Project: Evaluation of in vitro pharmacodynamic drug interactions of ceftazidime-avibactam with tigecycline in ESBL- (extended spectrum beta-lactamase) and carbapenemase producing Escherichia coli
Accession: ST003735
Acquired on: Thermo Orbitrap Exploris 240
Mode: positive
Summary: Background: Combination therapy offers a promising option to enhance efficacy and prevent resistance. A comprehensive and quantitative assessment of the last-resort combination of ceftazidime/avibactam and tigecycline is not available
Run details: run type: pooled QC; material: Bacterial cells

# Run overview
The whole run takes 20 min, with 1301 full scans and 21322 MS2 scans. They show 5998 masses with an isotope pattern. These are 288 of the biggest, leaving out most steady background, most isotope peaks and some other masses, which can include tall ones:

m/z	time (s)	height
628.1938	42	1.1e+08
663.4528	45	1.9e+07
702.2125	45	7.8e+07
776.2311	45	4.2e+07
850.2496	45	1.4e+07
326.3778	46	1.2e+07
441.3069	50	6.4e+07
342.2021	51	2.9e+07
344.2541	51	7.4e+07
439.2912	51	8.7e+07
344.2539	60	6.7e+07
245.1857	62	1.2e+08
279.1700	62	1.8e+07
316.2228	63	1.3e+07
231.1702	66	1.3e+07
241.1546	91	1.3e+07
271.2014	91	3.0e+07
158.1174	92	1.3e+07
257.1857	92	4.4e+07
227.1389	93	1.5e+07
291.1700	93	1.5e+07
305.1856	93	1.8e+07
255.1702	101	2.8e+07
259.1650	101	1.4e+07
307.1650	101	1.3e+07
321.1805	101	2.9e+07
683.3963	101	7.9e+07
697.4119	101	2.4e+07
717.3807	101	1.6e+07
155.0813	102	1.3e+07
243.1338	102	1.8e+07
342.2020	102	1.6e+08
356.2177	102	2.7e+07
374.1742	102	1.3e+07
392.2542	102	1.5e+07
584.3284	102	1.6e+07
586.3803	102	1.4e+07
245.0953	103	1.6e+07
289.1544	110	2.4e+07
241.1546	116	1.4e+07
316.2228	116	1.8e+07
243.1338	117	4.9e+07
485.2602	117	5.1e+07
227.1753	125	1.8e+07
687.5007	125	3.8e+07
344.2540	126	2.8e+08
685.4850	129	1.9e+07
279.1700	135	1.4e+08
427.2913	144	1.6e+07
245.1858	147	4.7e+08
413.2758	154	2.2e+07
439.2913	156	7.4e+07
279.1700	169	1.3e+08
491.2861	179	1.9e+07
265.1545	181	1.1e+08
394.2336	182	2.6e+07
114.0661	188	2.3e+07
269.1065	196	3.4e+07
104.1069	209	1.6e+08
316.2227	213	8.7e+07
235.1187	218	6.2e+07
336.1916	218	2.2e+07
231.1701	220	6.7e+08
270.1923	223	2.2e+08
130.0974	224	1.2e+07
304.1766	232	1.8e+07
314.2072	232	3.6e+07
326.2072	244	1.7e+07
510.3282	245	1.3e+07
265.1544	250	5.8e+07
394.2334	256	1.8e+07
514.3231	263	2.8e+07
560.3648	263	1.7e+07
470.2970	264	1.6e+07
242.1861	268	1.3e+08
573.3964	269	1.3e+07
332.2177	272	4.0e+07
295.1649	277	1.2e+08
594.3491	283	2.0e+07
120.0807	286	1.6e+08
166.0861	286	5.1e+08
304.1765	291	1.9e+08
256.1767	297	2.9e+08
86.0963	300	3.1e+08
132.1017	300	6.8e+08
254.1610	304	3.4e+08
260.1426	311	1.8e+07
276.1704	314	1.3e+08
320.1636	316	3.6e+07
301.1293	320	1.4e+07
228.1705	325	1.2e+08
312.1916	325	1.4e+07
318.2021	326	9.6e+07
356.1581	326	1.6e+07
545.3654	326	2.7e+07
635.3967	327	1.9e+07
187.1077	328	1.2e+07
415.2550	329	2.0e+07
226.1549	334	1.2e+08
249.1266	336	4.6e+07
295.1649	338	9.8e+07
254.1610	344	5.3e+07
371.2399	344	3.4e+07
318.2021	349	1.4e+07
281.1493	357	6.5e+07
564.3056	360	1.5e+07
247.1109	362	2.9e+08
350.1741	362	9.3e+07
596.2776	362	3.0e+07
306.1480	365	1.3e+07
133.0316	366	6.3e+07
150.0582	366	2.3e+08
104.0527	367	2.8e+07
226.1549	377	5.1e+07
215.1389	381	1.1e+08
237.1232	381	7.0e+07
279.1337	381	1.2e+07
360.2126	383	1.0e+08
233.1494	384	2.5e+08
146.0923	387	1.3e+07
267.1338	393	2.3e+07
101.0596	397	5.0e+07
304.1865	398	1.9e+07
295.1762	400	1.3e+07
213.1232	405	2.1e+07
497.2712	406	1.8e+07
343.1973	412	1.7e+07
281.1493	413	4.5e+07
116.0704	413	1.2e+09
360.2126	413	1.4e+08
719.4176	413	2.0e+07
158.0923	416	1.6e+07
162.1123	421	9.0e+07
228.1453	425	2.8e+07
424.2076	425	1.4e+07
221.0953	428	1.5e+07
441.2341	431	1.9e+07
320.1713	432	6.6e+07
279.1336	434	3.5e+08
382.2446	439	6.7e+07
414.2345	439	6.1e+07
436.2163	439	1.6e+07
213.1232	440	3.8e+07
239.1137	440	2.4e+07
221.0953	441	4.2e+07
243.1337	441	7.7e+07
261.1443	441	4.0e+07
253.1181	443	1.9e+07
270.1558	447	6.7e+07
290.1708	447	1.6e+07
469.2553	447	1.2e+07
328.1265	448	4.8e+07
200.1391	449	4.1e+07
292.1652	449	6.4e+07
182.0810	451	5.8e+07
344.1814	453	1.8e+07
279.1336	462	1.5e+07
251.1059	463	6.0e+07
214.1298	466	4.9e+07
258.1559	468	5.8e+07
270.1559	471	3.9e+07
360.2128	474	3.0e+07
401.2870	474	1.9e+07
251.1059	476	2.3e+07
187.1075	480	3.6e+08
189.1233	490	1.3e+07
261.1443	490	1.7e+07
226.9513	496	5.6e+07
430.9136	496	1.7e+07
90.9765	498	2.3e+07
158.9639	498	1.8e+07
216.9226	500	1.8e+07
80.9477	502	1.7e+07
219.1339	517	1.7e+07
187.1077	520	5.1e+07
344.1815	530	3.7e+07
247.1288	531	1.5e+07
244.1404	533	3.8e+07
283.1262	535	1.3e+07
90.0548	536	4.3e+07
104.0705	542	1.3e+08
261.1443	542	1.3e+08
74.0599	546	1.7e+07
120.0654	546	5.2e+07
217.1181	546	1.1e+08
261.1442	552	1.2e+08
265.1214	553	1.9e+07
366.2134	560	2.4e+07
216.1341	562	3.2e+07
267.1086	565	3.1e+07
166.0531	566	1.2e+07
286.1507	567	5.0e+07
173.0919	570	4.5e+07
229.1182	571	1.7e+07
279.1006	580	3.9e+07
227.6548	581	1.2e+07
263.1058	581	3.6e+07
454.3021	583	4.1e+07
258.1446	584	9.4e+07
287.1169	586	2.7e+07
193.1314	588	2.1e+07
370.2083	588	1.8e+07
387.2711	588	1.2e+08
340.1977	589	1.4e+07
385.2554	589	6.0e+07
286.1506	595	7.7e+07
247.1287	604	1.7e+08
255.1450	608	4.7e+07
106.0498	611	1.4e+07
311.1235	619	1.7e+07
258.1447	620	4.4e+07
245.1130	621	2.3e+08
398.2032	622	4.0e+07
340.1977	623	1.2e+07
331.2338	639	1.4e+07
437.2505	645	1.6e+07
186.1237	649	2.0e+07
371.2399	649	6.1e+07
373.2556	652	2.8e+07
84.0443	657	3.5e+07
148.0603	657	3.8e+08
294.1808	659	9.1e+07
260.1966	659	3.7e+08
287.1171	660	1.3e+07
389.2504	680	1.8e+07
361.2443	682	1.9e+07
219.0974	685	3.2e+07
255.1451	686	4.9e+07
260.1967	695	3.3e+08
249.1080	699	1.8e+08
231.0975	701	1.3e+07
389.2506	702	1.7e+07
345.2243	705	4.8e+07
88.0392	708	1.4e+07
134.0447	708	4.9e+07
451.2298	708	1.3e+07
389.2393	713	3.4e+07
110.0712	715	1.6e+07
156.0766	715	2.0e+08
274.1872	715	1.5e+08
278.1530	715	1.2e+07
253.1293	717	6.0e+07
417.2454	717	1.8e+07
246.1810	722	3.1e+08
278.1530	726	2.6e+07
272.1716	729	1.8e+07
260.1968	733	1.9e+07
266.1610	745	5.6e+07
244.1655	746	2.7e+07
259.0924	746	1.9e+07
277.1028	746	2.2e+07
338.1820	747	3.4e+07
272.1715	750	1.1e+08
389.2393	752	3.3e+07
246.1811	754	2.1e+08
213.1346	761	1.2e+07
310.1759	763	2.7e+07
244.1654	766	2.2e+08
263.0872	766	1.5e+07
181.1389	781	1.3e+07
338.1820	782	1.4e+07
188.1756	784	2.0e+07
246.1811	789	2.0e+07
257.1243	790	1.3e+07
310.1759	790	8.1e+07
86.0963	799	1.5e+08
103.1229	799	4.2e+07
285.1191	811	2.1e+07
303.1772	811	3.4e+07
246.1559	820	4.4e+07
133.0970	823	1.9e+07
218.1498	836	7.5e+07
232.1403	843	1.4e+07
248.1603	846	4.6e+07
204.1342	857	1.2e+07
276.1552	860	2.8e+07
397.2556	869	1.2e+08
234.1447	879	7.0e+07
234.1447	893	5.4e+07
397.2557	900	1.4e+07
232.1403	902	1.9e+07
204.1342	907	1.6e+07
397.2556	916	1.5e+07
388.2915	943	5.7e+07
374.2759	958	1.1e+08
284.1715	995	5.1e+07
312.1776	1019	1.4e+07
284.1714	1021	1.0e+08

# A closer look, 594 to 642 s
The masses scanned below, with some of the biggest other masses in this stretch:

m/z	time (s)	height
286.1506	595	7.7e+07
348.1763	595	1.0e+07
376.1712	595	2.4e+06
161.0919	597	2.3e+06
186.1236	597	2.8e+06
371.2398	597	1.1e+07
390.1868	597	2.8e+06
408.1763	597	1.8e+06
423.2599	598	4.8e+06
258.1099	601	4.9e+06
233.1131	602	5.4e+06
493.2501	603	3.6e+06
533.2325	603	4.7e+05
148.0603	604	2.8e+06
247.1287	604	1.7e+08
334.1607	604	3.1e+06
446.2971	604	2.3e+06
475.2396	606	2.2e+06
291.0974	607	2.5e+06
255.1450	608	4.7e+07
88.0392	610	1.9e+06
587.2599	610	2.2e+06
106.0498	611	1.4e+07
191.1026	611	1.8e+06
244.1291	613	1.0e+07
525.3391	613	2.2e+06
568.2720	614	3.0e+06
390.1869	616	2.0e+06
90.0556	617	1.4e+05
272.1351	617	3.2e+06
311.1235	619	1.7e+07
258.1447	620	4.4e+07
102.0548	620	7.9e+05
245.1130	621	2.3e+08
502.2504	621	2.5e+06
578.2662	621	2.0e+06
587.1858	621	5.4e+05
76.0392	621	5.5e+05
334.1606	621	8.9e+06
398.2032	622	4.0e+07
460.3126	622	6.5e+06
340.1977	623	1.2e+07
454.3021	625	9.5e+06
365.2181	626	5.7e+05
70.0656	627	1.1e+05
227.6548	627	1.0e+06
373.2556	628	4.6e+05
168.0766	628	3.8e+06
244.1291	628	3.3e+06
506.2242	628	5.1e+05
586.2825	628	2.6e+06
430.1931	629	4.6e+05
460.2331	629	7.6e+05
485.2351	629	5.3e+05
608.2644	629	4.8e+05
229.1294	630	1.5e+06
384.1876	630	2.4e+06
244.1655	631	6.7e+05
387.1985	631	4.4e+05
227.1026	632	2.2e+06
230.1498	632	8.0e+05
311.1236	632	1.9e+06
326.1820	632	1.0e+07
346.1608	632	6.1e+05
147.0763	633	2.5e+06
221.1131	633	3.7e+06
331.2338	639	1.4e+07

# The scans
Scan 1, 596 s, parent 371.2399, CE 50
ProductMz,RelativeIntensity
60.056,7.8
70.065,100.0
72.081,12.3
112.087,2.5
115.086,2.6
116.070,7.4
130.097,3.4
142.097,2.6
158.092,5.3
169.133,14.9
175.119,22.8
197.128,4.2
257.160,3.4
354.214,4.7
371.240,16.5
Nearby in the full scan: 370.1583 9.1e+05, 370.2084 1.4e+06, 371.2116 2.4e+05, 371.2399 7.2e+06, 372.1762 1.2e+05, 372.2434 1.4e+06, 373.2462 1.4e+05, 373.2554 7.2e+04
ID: Ion formula C16H31N6O4+; adduct and structure open. Class: Polypeptides.
Assigned peaks:
  m/z 371.240 precursor
  m/z 354.214 C16H28N5O4+ (loss of NH3)
  m/z 197.128 C10H17N2O2+ (loss of C6H14N4O2)
  m/z 175.119 C6H15N4O2+ (loss of C10H16N2O2)
  m/z 169.133 C9H17N2O+
  m/z 158.092 C6H12N3O2+
  m/z 116.070 C5H10NO2+
  m/z 72.081 C4H10N+
  m/z 70.065 C4H8N+

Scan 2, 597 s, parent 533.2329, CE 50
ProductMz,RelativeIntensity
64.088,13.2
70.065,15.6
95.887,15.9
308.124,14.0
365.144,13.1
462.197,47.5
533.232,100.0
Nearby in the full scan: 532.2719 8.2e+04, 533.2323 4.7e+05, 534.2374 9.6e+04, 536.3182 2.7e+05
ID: C22H34N6NaO8+; most likely C22H34N6O8 as [M+Na]+. No structure assigned. Class: Polypeptides.
Assigned peaks:
  m/z 533.232 precursor
  m/z 462.197 C21H28N5O7+
  m/z 365.144 C16H24NNaO7+•
  m/z 308.124 C14H18N3O5+
  m/z 70.065 C4H8N+
Candidates for C22H34N6O8 [M+Na]+, with the chance of each:
  CC(NC(=O)C1CCCN1C(=O)CNC(=O)C1CC(O)CN1C(=O)C1CCCN1C(=O)CN)C(=O)O 10%
  none of these 90%

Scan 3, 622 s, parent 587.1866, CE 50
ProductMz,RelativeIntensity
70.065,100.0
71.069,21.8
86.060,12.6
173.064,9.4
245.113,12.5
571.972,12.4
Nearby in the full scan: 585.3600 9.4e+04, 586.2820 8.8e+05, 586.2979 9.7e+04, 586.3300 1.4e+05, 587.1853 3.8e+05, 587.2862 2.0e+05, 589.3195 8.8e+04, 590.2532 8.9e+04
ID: By mass alone: 86.060 C4H8NO+, 70.065 C4H8N+.

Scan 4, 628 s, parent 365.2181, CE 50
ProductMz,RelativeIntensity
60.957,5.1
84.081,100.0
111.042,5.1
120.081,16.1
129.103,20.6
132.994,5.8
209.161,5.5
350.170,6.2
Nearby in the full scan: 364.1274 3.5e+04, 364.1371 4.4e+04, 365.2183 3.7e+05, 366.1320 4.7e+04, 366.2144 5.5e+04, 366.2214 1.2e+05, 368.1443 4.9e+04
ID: [M+H]+ of C18H28N4O4; a weak lead is Lys-Phe-Ala, CC(NC(=O)C(Cc1ccccc1)NC(=O)C(N)CCCCN)C(=O)O or something close to it.
Assigned peaks:
  m/z 209.161 C7H21N4O3+ (loss of C11H8O)
  m/z 129.103 C6H13N2O+
  m/z 120.081 C8H10N+
  m/z 84.081 C5H10N+
Candidates for C18H28N4O4 [M+H]+, with the chance of each:
  Lys-Phe-Ala, CC(NC(=O)C(Cc1ccccc1)NC(=O)C(N)CCCCN)C(=O)O 21%
  none of these 79%

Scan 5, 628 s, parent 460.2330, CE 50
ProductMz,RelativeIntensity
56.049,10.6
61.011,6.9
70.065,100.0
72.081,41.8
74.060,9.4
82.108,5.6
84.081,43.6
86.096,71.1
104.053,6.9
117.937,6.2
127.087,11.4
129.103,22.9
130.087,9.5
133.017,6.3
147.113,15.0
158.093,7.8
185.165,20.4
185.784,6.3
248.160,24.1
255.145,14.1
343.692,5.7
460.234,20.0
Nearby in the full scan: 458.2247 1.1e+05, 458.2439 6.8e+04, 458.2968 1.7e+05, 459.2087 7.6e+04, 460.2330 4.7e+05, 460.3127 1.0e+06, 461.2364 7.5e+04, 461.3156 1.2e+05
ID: Best ion formula, uncertain: C18H34N7O5S+. The spectrum may be mixed.
Assigned peaks:
  m/z 460.234 precursor
  m/z 255.145 C11H19N4O3+
  m/z 248.160 C10H22N3O4+
  m/z 185.165 C10H21N2O+
  m/z 158.093 C6H12N3O2+
  m/z 147.113 C6H15N2O2+
  m/z 130.087 C6H12NO2+
  m/z 129.103 C6H13N2O+
  m/z 127.087 C6H11N2O+
  m/z 104.053 C4H10NS+
  m/z 86.096 C5H12N+
  m/z 84.081 C5H10N+
  m/z 74.060 C3H8NO+
  m/z 72.081 C4H10N+
  m/z 70.065 C4H8N+
  m/z 61.011 C2H5S+
  m/z 56.049 C3H6N+
Candidates for C18H33N7O5S [M+H]+, with the chance of each:
  CSCCC(N)C(=O)NCC(=O)N1CCCC1C(=O)NC(CCCNC(=N)N)C(=O)O (in silico) 15%
  none of these 85%

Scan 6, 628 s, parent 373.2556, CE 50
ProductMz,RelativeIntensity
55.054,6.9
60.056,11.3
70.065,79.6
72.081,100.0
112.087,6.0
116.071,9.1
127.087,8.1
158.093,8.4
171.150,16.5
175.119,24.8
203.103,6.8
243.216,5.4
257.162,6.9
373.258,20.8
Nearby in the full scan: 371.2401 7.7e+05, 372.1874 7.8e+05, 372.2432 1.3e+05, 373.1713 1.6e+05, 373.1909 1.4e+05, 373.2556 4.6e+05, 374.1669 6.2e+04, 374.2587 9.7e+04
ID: [M+H]+ of C16H32N6O4; a weak lead is Val-Val-Arg, CC(C)C(N)C(=O)NC(C(=O)NC(CCCN=C(N)N)C(=O)O)C(C)C or something close to it. Class: Polypeptides.
Assigned peaks:
  m/z 373.258 precursor
  m/z 257.162 C11H21N4O3+ (loss of C5H12N2O)
  m/z 175.119 C6H15N4O2+ (loss of C10H18N2O2)
  m/z 171.150 C9H19N2O+
  m/z 158.093 C6H12N3O2+
  m/z 127.087 C6H11N2O+
  m/z 116.071 C5H10NO2+
  m/z 112.087 C5H10N3+
  m/z 72.081 C4H10N+
  m/z 70.065 C4H8N+
  m/z 55.054 C4H7+

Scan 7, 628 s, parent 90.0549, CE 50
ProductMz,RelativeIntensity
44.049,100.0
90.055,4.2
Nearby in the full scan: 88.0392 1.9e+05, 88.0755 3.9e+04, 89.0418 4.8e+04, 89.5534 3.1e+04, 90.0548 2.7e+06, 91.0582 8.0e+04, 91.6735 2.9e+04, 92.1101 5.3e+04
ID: C3H8NO2+; most likely C3H7NO2 as [M+H]+. No structure assigned. A better scan would help confirm this.
Assigned peaks:
  m/z 90.055 precursor
  m/z 44.049 C2H6N+ (loss of CH2O2)
Candidates for C3H7NO2 [M+H]+, with the chance of each:
  Alanine, CC(N)C(=O)O 31%
  Sarcosine, CNCC(=O)O 3%
  beta-Alanine, NCCC(=O)O 3%
  none of these 63%

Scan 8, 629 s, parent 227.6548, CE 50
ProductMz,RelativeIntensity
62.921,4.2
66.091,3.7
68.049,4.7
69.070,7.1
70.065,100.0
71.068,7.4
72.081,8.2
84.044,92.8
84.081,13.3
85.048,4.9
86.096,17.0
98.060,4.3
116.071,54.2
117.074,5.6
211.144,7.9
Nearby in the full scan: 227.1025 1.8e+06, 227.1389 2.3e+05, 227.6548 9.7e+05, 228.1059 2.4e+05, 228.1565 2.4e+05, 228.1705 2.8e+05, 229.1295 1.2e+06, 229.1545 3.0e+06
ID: Unknown.

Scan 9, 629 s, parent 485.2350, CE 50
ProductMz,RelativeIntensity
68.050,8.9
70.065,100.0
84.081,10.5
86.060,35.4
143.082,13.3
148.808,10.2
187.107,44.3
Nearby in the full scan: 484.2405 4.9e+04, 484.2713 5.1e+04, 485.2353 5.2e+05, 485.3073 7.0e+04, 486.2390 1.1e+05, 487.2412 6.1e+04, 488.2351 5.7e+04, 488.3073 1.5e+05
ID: Best ion formula, uncertain: C20H33N6O8+. Class: Polypeptides.
Assigned peaks:
  m/z 187.107 C8H15N2O3+
  m/z 143.082 C6H11N2O2+
  m/z 86.060 C4H8NO+
  m/z 84.081 C5H10N+
  m/z 70.065 C4H8N+
  m/z 68.050 C4H6N+

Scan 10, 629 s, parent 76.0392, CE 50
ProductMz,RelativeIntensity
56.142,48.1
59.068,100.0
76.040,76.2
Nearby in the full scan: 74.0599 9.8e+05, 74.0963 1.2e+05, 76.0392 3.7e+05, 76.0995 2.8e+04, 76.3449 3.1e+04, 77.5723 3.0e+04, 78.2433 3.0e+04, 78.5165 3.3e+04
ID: Best ion formula, uncertain: C2H6NO2+. A better scan would help confirm this.

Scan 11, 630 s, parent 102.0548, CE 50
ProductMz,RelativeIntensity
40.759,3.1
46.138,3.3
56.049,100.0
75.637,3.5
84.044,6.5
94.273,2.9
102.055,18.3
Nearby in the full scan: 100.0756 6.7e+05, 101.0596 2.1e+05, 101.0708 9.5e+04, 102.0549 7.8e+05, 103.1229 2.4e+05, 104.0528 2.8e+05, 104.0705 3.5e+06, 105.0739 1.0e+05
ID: Ion formula C4H8NO2+; adduct and structure open. Possibly formed in the source.
Assigned peaks:
  m/z 102.055 precursor
  m/z 84.044 C4H6NO+ (loss of H2O)
  m/z 56.049 C3H6N+ (loss of CH2O2)

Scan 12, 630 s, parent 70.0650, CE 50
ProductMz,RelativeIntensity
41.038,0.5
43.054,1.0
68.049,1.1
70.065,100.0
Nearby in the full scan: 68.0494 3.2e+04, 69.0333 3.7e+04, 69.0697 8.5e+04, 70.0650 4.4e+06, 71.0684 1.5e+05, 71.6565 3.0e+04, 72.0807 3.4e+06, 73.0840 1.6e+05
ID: Ion formula C4H8N+; adduct and structure open. Possibly formed in the source.
Assigned peaks:
  m/z 70.065 precursor
  m/z 43.054 C3H7+ (loss of HCN)
  m/z 41.038 C3H5+ (loss of CH3N)

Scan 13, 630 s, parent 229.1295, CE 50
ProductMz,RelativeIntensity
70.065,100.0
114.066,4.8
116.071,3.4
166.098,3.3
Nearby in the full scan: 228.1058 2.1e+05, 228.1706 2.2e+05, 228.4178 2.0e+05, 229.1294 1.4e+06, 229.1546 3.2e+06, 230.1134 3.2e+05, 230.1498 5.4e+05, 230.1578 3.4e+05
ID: [M+H]+ of C9H16N4O3, probably CC1NC(=NCCCC(N)C(=O)O)N=C1O. Class: Carboxylic acids and derivatives. The spectrum may be mixed.
Assigned peaks:
  m/z 114.066 C4H8N3O+ (piece *N=C1N=C(O)C(C)N1)
  m/z 70.065 C4H8N+ (loss of C5H9N3O3)
Candidates for C9H16N4O3 [M+H]+, with the chance of each:
  CC1NC(=NCCCC(N)C(=O)O)N=C1O 87%
  none of these 13%

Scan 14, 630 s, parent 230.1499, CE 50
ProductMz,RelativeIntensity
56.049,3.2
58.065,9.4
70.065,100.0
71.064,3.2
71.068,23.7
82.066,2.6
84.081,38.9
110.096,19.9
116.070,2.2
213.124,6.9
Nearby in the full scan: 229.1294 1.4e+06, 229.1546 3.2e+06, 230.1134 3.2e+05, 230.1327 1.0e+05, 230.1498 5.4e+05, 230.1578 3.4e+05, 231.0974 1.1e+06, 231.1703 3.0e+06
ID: C10H20N3O3+; most likely C10H19N3O3 as [M+H]+. No structure assigned. Class: Carboxylic acids and derivatives. The spectrum may be mixed.
Assigned peaks:
  m/z 213.124 C10H17N2O3+ (loss of NH3)
  m/z 110.096 C7H12N+ (loss of C3H8N2O3)
  m/z 84.081 C5H10N+ (loss of C5H10N2O3)
  m/z 70.065 C4H8N+ (loss of C6H12N2O3)
  m/z 58.065 C3H8N+ (loss of C7H12N2O3)

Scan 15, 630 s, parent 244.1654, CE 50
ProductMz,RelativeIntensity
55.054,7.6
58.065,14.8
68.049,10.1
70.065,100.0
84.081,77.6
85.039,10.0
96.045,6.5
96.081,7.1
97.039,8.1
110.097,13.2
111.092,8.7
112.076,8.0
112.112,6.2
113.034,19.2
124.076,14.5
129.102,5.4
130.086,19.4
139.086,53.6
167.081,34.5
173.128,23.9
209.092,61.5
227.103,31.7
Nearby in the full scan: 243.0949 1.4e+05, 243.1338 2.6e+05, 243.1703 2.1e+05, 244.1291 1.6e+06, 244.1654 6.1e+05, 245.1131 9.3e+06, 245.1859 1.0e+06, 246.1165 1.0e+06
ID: Best ion formula, uncertain: C11H22N3O3+. Class: Carboxylic acids and derivatives. Possibly formed in the source. The spectrum may be mixed.
Assigned peaks:
  m/z 173.128 C8H17N2O2+ (loss of C3H5NO)
  m/z 167.081 C8H11N2O2+
  m/z 139.086 C7H11N2O+ (loss of C4H11NO2)
  m/z 130.086 C6H12NO2+ (loss of C5H10N2O)
  m/z 129.102 C6H13N2O+ (loss of C5H9NO2)
  m/z 124.076 C7H10NO+ (loss of C4H12N2O2)
  m/z 113.034 C4H5N2O2+ (loss of C7H17NO)
  m/z 112.112 C7H14N+ (loss of C4H8N2O3)
  m/z 112.076 C6H10NO+ (loss of C5H12N2O2)
  m/z 111.092 C6H11N2+ (loss of C5H11NO3)
  m/z 110.097 C7H12N+ (loss of C4H10N2O3)
  m/z 97.039 C4H5N2O+ (loss of C7H17NO2)
  m/z 96.081 C6H10N+ (loss of C5H12N2O3)
  m/z 96.045 C5H6NO+ (loss of C6H16N2O2)
  m/z 85.039 C3H5N2O+ (loss of C8H17NO2)
  m/z 84.081 C5H10N+ (loss of C6H12N2O3)
  m/z 70.065 C4H8N+ (loss of C7H14N2O3)
  m/z 68.049 C4H6N+ (loss of C7H16N2O3)
  m/z 58.065 C3H8N+ (loss of C8H14N2O3)
  m/z 55.054 C4H7+ (loss of C7H15N3O3)

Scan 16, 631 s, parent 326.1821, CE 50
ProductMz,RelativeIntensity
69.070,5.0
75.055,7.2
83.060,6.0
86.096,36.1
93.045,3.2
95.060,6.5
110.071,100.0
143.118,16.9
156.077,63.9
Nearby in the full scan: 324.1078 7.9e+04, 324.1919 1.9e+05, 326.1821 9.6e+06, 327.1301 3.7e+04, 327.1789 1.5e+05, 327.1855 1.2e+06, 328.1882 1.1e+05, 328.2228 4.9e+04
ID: [M+H]+ of C14H23N5O4; a weak lead is CCC(C)C(NC(=O)CN)C(=O)NC(Cc1cnc[nH]1)C(=O)O or something close to it. Class: Polypeptides.
Assigned peaks:
  m/z 156.077 C6H10N3O2+ (loss of C8H14N2O2)
  m/z 143.118 C7H15N2O+ (loss of C7H9N3O3)
  m/z 110.071 C5H8N3+
  m/z 95.060 C5H7N2+
  m/z 86.096 C5H12N+
  m/z 83.060 C4H7N2+
  m/z 75.055 C2H7N2O+
  m/z 69.070 C5H9+
Candidates for C14H23N5O4 [M+H]+, with the chance of each:
  CCC(C)C(NC(=O)CN)C(=O)NC(Cc1cnc[nH]1)C(=O)O 38%
  CC(C)CC(NC(=O)CN)C(=O)NC(Cc1cnc[nH]1)C(=O)O 5%
  none of these 57%

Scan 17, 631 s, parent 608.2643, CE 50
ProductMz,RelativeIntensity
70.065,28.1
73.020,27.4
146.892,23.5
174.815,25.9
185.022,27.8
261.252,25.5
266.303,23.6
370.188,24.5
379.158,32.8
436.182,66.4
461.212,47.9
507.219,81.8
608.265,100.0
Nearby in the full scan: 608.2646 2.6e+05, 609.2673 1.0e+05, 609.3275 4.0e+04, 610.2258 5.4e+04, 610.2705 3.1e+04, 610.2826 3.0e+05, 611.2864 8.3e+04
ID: C24H39N7NaO10+; most likely C24H39N7O10 as [M+Na]+. No structure assigned. A better scan would help confirm this.
Assigned peaks:
  m/z 608.265 precursor
  m/z 507.219 C22H31N6O8+
  m/z 436.182 C19H26N5O7+ (loss of C5H13N2NaO3)
  m/z 70.065 C4H8N+

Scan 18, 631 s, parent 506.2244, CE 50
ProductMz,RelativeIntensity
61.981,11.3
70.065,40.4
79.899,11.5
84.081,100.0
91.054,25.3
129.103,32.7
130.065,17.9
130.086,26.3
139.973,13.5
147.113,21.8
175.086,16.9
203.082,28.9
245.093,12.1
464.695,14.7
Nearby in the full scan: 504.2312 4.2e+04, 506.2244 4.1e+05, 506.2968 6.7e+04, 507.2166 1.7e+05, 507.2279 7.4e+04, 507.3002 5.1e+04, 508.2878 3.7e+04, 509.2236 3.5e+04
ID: By mass alone: 147.113 C6H15N2O2+, 130.086 C6H12NO2+, 91.054 C7H7+, 84.081 C5H10N+, 70.065 C4H8N+.

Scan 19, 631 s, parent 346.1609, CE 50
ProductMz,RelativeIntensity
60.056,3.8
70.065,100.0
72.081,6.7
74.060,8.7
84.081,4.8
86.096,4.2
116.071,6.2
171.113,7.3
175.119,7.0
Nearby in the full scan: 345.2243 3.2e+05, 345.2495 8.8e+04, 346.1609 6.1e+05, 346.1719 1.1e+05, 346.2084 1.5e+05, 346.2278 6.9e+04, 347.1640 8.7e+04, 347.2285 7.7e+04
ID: [M+H]+ of C14H23N3O7; a weak lead is Pro-Thr-Glu, CC(O)C(NC(=O)C1CCCN1)C(=O)NC(CCC(=O)O)C(=O)O or something close to it.
Assigned peaks:
  m/z 171.113 C8H15N2O2+ (loss of C6H9NO5)
  m/z 116.071 C5H10NO2+
  m/z 86.096 C5H12N+
  m/z 84.081 C5H10N+
  m/z 74.060 C3H8NO+
  m/z 72.081 C4H10N+
  m/z 70.065 C4H8N+
Candidates for C14H23N3O7 [M+H]+, with the chance of each:
  Pro-Thr-Glu, CC(O)C(NC(=O)C1CCCN1)C(=O)NC(CCC(=O)O)C(=O)O 19%
  none of these 81%

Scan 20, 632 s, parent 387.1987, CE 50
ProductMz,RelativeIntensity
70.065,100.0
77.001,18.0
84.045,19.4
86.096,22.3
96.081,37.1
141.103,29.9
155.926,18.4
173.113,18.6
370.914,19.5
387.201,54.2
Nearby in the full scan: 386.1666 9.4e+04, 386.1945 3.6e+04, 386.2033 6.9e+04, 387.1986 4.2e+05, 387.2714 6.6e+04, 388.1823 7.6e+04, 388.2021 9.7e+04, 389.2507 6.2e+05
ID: Best ion formula, uncertain: C18H28N4NaO4+. Another ion of the same compound would help confirm this.
Assigned peaks:
  m/z 387.201 precursor
  m/z 141.103 C7H13N2O+
  m/z 96.081 C6H10N+
  m/z 86.096 C5H12N+
  m/z 84.045 C4H6NO+
  m/z 70.065 C4H8N+

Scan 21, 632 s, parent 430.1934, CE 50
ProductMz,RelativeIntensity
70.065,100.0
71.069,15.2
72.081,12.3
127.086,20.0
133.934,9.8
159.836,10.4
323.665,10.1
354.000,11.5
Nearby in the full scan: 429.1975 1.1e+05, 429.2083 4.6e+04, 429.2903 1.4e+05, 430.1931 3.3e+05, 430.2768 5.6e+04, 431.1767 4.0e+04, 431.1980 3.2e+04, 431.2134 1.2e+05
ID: C17H28N5O8+; most likely C17H27N5O8 as [M+H]+. No structure assigned. Class: Polypeptides. A better scan would help confirm this.
Assigned peaks:
  m/z 127.086 C6H11N2O+
  m/z 72.081 C4H10N+
  m/z 70.065 C4H8N+

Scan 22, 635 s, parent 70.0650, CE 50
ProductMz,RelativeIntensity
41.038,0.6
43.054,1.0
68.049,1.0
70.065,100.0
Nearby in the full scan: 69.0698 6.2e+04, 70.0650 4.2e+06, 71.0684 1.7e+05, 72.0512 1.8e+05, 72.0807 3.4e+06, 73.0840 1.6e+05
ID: Comes out with scan 17, whose fragments include this mass, so it may be a piece broken off in the ion source. From this scan alone: Ion formula C4H8N+; adduct and structure open.
Assigned peaks:
  m/z 70.065 precursor
  m/z 43.054 C3H7+ (loss of HCN)
  m/z 41.038 C3H5+ (loss of CH3N)

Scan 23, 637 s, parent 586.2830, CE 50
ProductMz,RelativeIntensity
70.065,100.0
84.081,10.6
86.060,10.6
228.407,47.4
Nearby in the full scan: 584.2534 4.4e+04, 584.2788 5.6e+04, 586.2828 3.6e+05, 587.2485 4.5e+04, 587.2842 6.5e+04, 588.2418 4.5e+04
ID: Comes out with scan 17, and together they fit one molecule, C24H39N7O10, as [M+Na]+ there and [M+H]+ here. That would make the ion C24H40N7O10+.
Assigned peaks:
  m/z 86.060 C4H8NO+
  m/z 84.081 C5H10N+
  m/z 70.065 C4H8N+

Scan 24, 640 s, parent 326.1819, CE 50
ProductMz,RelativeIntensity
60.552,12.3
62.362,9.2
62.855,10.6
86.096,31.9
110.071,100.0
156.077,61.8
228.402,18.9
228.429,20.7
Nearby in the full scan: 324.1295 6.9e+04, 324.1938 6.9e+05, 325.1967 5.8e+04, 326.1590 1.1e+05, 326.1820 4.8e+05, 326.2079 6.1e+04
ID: C14H24N5O4+; most likely C14H23N5O4 as [M+H]+. No structure assigned. Class: Polypeptides.
Assigned peaks:
  m/z 156.077 C6H10N3O2+ (loss of C8H14N2O2)
  m/z 110.071 C5H8N3+
  m/z 86.096 C5H12N+

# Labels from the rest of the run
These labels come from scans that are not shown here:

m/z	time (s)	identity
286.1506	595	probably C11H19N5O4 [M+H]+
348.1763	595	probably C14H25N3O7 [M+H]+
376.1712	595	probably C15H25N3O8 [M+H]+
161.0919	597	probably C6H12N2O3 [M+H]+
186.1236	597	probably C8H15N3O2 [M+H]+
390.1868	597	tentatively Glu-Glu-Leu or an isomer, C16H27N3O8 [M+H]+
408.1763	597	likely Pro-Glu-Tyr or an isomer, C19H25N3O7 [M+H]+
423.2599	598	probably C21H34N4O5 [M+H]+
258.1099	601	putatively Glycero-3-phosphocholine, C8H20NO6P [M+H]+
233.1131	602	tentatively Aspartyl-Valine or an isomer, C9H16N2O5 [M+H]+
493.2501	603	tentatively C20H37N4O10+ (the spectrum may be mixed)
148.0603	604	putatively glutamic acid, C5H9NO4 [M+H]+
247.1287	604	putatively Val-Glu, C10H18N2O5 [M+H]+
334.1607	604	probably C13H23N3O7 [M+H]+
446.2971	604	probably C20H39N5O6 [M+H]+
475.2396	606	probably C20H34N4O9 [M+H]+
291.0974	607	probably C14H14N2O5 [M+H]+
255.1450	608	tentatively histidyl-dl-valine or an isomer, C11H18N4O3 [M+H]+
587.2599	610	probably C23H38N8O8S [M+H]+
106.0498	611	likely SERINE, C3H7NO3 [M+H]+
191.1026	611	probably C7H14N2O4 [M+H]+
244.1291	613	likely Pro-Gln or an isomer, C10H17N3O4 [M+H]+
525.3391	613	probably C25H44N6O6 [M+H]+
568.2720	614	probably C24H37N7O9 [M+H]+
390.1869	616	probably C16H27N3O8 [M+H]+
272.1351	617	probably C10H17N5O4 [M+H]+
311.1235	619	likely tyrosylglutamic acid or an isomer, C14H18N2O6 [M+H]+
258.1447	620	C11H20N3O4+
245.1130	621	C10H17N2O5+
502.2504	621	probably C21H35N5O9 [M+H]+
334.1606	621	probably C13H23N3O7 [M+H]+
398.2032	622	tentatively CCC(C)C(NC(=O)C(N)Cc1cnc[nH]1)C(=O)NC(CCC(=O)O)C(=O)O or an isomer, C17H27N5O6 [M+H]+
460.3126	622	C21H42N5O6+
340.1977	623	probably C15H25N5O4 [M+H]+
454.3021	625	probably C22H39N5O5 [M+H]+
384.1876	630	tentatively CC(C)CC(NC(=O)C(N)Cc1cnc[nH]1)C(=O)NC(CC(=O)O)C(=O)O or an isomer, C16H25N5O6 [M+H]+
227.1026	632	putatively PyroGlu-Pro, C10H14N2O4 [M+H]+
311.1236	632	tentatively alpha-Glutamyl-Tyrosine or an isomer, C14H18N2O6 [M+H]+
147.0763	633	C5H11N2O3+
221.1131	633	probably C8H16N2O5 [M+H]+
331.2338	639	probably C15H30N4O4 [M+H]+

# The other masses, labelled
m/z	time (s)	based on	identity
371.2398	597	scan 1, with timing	probably [2M+H]+ of the molecule that gives 186.1236 (C8H15N3O2)
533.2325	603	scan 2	probably C22H34N6O8 [M+Na]+
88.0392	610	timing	probably [M+H-H2O]+ of the molecule that gives 106.0498 (likely SERINE)
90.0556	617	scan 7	probably C3H7NO2 [M+H]+
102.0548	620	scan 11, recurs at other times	C4H8NO2+ (perhaps background, or a peak's tail)
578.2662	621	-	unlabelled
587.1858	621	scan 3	unlabelled
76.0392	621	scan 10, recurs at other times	tentatively C2H6NO2+ (perhaps background, or a peak's tail)
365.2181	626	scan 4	tentatively Lys-Phe-Ala or an isomer, C18H28N4O4 [M+H]+
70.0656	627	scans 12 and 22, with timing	C4H8N+, probably an in-source fragment of the molecule that gives 608.2644 (C24H39N7O10)
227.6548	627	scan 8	unlabelled
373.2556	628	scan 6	tentatively Val-Val-Arg or an isomer, C16H32N6O4 [M+H]+
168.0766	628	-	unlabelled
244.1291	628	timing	probably [M+NH4]+ of the molecule that gives 227.1026 (putatively PyroGlu-Pro)
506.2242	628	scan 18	unlabelled
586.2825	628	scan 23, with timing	probably [M+H]+ of the molecule that gives 608.2644 (C24H39N7O10)
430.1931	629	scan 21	probably C17H27N5O8 [M+H]+
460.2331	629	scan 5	tentatively C18H34N7O5S+ (the spectrum may be mixed)
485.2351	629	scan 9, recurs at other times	tentatively C20H33N6O8+ (perhaps background, or a peak's tail)
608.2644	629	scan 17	probably C24H39N7O10 [M+Na]+
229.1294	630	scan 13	likely CC1NC(=NCCCC(N)C(=O)O)N=C1O, C9H16N4O3 [M+H]+ (the spectrum may be mixed)
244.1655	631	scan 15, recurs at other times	tentatively C11H22N3O3+ (the spectrum may be mixed) (perhaps background, or a peak's tail)
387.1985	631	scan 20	tentatively C18H28N4NaO4+
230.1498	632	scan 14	probably C10H19N3O3 [M+H]+ (the spectrum may be mixed)
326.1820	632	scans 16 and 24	tentatively CCC(C)C(NC(=O)CN)C(=O)NC(Cc1cnc[nH]1)C(=O)O or an isomer, C14H23N5O4 [M+H]+
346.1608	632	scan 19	tentatively Pro-Thr-Glu or an isomer, C14H23N3O7 [M+H]+

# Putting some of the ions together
- At 597 s, 2 masses probably come from one molecule, C8H15N3O2: 186.1236 [M+H]+ and 371.2398 [2M+H]+.
- At 611 s, 2 masses probably come from one molecule, likely SERINE (C3H7NO3): 106.0498 [M+H]+ and 88.0392 [M+H-H2O]+.
- At 629 s, 3 masses probably come from one molecule, C24H39N7O10: 608.2644 [M+Na]+, 586.2825 [M+H]+ and 70.0656 fragment.
- At 632 s, 2 masses probably come from one molecule, putatively PyroGlu-Pro (C10H14N2O4): 227.1026 [M+H]+ and 244.1291 [M+NH4]+.